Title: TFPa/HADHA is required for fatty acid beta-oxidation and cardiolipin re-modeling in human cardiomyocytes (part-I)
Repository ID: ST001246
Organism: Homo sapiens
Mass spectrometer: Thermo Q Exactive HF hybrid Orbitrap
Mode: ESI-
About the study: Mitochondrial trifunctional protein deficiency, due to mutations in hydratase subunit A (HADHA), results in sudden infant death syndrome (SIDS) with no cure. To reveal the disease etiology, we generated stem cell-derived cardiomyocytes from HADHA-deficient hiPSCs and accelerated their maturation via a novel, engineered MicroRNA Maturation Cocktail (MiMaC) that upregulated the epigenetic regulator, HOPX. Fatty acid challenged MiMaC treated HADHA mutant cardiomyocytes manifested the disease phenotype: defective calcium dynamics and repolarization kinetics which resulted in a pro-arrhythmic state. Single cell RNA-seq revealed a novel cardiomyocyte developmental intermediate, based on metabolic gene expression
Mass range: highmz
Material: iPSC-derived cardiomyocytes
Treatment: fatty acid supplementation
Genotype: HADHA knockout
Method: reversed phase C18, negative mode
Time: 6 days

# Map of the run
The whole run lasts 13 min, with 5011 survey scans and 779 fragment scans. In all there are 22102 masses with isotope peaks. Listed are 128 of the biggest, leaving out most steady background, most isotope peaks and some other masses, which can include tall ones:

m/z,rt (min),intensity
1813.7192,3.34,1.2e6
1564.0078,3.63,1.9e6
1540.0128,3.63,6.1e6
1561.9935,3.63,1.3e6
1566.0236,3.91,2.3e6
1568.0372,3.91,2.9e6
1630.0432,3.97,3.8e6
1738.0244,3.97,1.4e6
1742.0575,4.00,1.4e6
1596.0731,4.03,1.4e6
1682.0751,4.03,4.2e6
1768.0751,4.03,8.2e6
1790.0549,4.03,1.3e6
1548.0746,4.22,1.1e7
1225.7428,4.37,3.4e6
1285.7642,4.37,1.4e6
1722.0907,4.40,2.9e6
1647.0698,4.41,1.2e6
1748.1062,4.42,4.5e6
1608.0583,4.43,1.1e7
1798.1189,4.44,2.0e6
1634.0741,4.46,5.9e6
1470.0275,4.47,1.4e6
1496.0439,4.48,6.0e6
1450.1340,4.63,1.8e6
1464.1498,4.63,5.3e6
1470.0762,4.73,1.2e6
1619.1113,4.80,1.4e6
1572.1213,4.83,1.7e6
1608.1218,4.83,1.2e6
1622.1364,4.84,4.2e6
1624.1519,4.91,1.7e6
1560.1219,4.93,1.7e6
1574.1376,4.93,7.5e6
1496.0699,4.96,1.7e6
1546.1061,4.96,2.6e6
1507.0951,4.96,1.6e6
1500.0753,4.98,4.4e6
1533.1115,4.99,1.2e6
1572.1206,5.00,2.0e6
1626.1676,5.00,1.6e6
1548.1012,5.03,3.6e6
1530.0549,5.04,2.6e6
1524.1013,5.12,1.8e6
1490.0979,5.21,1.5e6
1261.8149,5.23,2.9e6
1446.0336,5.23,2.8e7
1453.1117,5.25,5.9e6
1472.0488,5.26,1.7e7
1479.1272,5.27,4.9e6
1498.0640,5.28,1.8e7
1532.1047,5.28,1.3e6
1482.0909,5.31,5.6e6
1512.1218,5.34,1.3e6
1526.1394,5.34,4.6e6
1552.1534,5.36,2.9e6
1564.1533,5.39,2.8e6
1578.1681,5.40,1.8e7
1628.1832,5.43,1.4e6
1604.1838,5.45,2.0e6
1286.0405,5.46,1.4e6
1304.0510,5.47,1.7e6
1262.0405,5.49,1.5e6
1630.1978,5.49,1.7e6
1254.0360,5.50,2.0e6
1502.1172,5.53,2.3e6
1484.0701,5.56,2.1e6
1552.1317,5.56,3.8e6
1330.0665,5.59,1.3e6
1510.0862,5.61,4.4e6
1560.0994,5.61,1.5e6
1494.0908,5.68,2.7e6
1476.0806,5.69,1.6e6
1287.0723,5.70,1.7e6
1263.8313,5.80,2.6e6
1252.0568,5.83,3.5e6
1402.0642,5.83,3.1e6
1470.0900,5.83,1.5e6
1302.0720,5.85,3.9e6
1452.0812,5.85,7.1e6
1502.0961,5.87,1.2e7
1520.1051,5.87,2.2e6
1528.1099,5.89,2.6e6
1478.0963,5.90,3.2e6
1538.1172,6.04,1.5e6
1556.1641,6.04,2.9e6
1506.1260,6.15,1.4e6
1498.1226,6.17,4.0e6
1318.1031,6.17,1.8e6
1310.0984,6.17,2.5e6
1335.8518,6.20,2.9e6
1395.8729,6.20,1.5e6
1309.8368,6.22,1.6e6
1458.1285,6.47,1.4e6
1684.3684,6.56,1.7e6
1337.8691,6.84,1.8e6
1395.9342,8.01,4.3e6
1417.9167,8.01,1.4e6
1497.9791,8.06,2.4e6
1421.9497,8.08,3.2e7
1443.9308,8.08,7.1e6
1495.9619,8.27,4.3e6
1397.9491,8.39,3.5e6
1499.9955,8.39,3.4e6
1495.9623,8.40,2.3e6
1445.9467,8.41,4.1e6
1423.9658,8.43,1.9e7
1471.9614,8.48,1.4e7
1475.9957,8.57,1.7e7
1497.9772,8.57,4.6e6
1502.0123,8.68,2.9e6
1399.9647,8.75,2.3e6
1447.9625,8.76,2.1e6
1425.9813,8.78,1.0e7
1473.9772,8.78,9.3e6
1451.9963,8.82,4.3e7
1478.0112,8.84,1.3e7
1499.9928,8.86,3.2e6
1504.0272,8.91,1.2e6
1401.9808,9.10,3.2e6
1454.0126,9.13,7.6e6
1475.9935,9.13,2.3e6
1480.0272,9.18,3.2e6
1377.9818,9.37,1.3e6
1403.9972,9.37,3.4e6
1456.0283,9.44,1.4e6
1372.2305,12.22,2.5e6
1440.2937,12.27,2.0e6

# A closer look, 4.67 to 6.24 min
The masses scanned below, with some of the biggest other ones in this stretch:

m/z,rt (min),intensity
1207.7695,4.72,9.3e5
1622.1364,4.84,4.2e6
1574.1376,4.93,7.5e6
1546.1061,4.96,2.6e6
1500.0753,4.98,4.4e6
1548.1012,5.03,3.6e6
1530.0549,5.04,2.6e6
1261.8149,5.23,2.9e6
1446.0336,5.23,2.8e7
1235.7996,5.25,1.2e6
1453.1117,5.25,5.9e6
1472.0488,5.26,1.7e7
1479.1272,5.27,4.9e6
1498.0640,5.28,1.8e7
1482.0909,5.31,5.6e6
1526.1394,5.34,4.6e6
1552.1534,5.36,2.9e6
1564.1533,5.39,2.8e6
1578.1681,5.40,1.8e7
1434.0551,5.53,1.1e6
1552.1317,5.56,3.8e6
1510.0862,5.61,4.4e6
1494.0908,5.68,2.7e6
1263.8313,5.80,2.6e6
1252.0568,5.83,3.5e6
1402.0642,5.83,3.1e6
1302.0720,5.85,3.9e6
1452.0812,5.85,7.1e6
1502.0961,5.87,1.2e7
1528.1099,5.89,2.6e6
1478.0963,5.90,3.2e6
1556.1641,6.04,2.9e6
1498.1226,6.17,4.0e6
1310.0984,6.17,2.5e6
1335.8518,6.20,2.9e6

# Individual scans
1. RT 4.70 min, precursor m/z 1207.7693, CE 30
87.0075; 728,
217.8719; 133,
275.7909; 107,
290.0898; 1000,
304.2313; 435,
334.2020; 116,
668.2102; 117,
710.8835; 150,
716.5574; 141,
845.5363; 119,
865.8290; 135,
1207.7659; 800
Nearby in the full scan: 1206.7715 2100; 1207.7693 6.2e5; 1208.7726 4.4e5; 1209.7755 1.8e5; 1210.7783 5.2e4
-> [M-H]- of C61H112N2O21; a weak lead is GM3 d20:1/18:0, CCCCCCCCCCCCCCCC=CC(O)C(COC1OC(CO)C(OC2OC(CO)C(O)C(OC3(C(=O)O)CC(O)C(NC(C)=O)C(C(O)C(O)CO)O3)C2O)C(O)C1O)NC(=O)CCCCCCCCCCCCCCCCC or something close to it.

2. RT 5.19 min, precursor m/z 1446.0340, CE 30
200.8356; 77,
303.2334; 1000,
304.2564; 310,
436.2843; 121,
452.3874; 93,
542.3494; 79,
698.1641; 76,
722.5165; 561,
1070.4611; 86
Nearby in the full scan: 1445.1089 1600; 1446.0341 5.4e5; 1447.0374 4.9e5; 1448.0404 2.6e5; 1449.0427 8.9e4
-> Likely the lipid PE O-36:5 (C41H74NO7P, [2M-H]-). Another ion of the same compound would help confirm this.
Peak assignments:
- 303.2334: C20H31O2-
- 452.3874: C24H55NO4P-

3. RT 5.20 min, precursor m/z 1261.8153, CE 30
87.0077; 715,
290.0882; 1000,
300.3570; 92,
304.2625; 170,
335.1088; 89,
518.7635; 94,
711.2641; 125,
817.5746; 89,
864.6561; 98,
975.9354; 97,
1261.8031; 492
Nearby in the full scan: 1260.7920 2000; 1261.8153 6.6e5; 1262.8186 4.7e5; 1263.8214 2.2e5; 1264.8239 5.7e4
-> C65H117N2O21-; most likely C65H118N2O21 as [M-H]-. No structure assigned. Likely class: Sphingolipids.
Peak assignments:
- 290.0882: C11H16NO8-
- 864.6561: C50H90NO10-
- 1261.8031: precursor
Structure candidates for C65H118N2O21 [M-H]-, most likely first:
- GM3 d18:1/24:1, CCCCCCCCC=CCCCCCCCCCCCCCC(=O)NC(COC1OC(CO)C(OC2OC(CO)C(O)C(OC3(C(=O)O)CC(O)C(NC(C)=O)C(C(O)C(O)CO)O3)C2O)C(O)C1O)C(O)C=CCCCCCCCCCCCCC (0.23)
- GM3 d20:1/22:1, CCCCCCCCC=CCCCCCCCCCCCC(=O)NC(COC1OC(CO)C(OC2OC(CO)C(O)C(OC3(C(=O)O)CC(O)C(NC(C)=O)C(C(O)C(O)CO)O3)C2O)C(O)C1O)C(O)C=CCCCCCCCCCCCCCCC (0.09)
- CCCCCCC=CCCCCCCCCCC(=O)NC(COC1OC(CO)C(OC2OC(CO)C(O)C(OC3(C(=O)O)CC(O)C(NC(C)=O)C(C(O)C(O)CO)O3)C2O)C(O)C1O)C(O)C=CCCCCCCCCCCCCCCCCCCC (0.04)
- CCCCCCCCC=CCCCCCC(=O)NC(COC1OC(CO)C(OC2OC(CO)C(O)C(OC3(C(=O)O)CC(O)C(NC(C)=O)C(C(O)C(O)CO)O3)C2O)C(O)C1O)C(O)C=CCCCCCCCCCCCCCCCCCCCCC (0.04)
- other (0.60)

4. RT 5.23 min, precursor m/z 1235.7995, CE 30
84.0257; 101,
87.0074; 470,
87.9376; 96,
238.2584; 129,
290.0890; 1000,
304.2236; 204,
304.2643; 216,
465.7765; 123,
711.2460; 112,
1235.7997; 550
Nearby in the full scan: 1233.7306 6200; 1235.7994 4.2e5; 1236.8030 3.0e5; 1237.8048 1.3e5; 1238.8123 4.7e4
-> Tentative composition C63H115N2O21-. Likely class: Sphingolipids.
Peak assignments:
- 290.0890: C11H16NO8-
- 304.2643: C20H34NO-
- 1235.7997: precursor
Structure candidates for C63H116N2O21 [M-H]-, most likely first:
- GM3 d18:1/22:0, CCCCCCCCCCCCCC=CC(O)C(COC1OC(CO)C(OC2OC(CO)C(O)C(OC3(C(=O)O)CC(O)C(NC(C)=O)C(C(O)C(O)CO)O3)C2O)C(O)C1O)NC(=O)CCCCCCCCCCCCCCCCCCCCC (0.05)
- GM3 d20:0/20:1, CCCCCCCCC=CCCCCCCCCCC(=O)NC(COC1OC(CO)C(OC2OC(CO)C(O)C(OC3(C(=O)O)CC(O)C(NC(C)=O)C(C(O)C(O)CO)O3)C2O)C(O)C1O)C(O)CCCCCCCCCCCCCCCCC (0.05)
- other (0.90)

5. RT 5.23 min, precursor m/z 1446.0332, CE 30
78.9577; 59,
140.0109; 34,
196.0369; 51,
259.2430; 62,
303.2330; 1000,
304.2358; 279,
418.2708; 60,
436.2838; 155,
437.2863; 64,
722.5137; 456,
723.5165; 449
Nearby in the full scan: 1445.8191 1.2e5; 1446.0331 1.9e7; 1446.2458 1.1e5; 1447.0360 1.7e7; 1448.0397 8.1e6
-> Tentative composition C82H147N2O14P2-. Another ion of the same compound would help confirm this.

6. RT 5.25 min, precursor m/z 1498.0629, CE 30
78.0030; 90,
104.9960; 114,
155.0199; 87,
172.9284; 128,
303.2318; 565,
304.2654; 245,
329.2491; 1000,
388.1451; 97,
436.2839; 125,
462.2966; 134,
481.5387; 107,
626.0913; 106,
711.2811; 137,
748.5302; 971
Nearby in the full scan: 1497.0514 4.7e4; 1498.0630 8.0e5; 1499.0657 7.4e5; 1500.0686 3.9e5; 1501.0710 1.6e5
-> Likely the lipid PE O-38:6 (C43H76NO7P, [2M-H]-). Another ion of the same compound would help confirm this.
Peak assignments:
- 303.2318: C20H31O2-
- 304.2654: C20H34NO-

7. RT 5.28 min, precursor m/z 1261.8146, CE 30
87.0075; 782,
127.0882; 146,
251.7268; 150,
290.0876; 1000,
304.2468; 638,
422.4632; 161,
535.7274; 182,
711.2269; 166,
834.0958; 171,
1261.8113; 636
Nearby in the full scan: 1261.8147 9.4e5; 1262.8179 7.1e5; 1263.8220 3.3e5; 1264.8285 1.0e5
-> Tentative composition C65H117N2O21-. This scan alone may not settle the call.

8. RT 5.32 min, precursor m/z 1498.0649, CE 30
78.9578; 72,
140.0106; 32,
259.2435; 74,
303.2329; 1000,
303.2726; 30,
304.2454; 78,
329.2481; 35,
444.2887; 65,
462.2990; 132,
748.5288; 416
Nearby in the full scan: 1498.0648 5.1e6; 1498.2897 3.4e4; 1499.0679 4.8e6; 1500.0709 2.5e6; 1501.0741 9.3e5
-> Tentative composition C86H151N2O14P2-. Another ion of the same compound would help confirm this.
Peak assignments:
- 259.2435: C19H31-
- 303.2329: C20H31O2-

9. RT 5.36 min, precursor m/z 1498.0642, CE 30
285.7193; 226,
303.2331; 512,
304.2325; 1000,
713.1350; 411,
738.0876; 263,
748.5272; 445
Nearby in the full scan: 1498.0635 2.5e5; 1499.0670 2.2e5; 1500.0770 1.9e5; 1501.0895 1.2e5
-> Tentative composition C86H151N2O14P2-. Another ion of the same compound would help confirm this.
Peak assignments:
- 303.2331: C20H31O2-

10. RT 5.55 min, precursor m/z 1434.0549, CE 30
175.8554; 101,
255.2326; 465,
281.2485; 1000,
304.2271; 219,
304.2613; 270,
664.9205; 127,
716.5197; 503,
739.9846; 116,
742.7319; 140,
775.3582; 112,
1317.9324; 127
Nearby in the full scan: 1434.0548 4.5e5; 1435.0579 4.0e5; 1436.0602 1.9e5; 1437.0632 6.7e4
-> Likely the lipid PE 34:1 (C39H76NO8P, [2M-H]-). Another ion of the same compound would help confirm this.
Peak assignments:
- 255.2326: C16H31O2-
- 304.2271: C19H30NO2-
- 1317.9324: C71H135N2O15P2-

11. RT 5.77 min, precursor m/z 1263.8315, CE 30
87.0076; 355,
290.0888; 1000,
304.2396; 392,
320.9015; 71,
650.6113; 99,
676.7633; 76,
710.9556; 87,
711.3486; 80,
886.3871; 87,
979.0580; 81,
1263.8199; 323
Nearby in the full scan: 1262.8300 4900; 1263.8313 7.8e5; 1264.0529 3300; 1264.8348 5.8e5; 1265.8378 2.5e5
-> C65H119N2O21-; most likely C65H120N2O21 as [M-H]-. No structure assigned. Likely class: Sphingolipids. This scan alone may not settle the call.
Peak assignments:
- 290.0888: C11H16NO8-
- 304.2396: C20H32O2-•
- 1263.8199: precursor
Structure candidates for C65H120N2O21 [M-H]-, most likely first:
- GM3 d18:1/24:0, CCCCCCCCCCCCCC=CC(O)C(COC1OC(CO)C(OC2OC(CO)C(O)C(OC3(C(=O)O)CC(O)C(NC(C)=O)C(C(O)C(O)CO)O3)C2O)C(O)C1O)NC(=O)CCCCCCCCCCCCCCCCCCCCCCC (0.10)
- GM3 d20:1/22:0, CCCCCCCCCCCCCCCC=CC(O)C(COC1OC(CO)C(OC2OC(CO)C(O)C(OC3(C(=O)O)CC(O)C(NC(C)=O)C(C(O)C(O)CO)O3)C2O)C(O)C1O)NC(=O)CCCCCCCCCCCCCCCCCCCCC (0.08)
- other (0.82)

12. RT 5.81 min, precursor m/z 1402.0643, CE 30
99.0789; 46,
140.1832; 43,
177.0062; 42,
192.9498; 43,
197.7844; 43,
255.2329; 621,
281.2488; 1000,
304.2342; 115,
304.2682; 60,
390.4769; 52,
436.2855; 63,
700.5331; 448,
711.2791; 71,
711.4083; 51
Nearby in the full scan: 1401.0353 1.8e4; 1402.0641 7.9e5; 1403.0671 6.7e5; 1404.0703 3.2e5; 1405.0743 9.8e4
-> Likely the lipid PE O-34:2 (C39H76NO7P, [2M-H]-). Another ion of the same compound would help confirm this.
Peak assignments:
- 177.0062: C4H6N2O4P-
- 255.2329: C16H31O2-
- 436.2855: C28H38NO3-

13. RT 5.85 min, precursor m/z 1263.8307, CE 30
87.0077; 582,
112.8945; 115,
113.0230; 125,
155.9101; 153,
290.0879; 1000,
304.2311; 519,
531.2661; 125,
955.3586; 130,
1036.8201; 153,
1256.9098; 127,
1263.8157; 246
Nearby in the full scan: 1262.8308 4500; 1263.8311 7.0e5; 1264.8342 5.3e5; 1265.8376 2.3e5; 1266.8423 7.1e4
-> [M-H]- of C65H120N2O21; a weak lead is GM3 d20:1/22:0, CCCCCCCCCCCCCCCC=CC(O)C(COC1OC(CO)C(OC2OC(CO)C(O)C(OC3(C(=O)O)CC(O)C(NC(C)=O)C(C(O)C(O)CO)O3)C2O)C(O)C1O)NC(=O)CCCCCCCCCCCCCCCCCCCCC or something close to it.

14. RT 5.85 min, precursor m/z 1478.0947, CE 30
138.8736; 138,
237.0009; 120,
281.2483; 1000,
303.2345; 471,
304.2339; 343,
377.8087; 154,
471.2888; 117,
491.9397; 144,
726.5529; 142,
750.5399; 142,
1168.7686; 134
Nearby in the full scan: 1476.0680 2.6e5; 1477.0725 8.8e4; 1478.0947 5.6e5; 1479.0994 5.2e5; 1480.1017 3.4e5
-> Tentative composition C84H155N2O14P2-.
Peak assignments:
- 1168.7686: C64H114O14P2-•

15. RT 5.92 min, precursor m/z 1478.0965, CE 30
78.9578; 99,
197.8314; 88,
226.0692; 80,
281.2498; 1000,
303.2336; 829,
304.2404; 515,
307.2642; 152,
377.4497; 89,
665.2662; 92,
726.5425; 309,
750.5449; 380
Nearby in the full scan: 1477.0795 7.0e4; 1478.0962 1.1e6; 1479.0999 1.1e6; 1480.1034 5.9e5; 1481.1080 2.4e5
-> Tentative composition C84H155N2O14P2-. Another ion of the same compound would help confirm this.
Peak assignments:
- 303.2336: C20H31O2-
- 307.2642: C20H35O2-

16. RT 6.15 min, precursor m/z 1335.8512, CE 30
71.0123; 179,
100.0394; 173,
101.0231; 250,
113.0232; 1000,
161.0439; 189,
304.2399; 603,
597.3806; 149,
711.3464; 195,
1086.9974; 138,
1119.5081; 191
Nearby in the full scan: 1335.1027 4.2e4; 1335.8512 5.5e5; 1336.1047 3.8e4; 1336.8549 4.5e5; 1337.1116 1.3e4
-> Tentative composition C68H123N2O23-.

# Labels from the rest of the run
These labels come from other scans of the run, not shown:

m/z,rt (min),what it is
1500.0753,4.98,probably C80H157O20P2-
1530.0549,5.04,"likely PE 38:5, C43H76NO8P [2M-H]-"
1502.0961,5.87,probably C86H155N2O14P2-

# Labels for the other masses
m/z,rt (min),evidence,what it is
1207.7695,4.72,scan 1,"tentatively GM3 d20:1/18:0 or an isomer, C61H112N2O21 [M-H]-"
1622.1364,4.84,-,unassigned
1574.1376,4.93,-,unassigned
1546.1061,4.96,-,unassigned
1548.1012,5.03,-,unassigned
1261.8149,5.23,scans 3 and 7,probably C65H118N2O21 [M-H]-
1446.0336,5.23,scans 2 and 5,"likely PE O-36:5, C41H74NO7P [2M-H]-"
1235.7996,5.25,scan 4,tentatively C63H115N2O21-
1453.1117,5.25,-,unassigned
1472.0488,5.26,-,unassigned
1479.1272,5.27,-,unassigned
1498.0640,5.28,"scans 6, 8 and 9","likely PE O-38:6, C43H76NO7P [2M-H]-"
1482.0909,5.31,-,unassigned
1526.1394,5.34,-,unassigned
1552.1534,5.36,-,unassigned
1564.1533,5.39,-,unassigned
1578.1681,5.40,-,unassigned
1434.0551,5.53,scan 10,"likely PE 34:1, C39H76NO8P [2M-H]-"
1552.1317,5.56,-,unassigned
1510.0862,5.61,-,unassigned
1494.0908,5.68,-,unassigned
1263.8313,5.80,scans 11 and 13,"tentatively GM3 d20:1/22:0 or an isomer, C65H120N2O21 [M-H]-"
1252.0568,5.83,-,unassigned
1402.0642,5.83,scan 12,"likely PE O-34:2, C39H76NO7P [2M-H]-"
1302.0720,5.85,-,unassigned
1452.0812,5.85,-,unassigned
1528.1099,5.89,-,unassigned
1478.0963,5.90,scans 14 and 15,tentatively C84H155N2O14P2-
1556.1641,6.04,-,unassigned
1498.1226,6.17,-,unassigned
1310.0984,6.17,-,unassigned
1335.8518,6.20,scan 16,tentatively C68H123N2O23-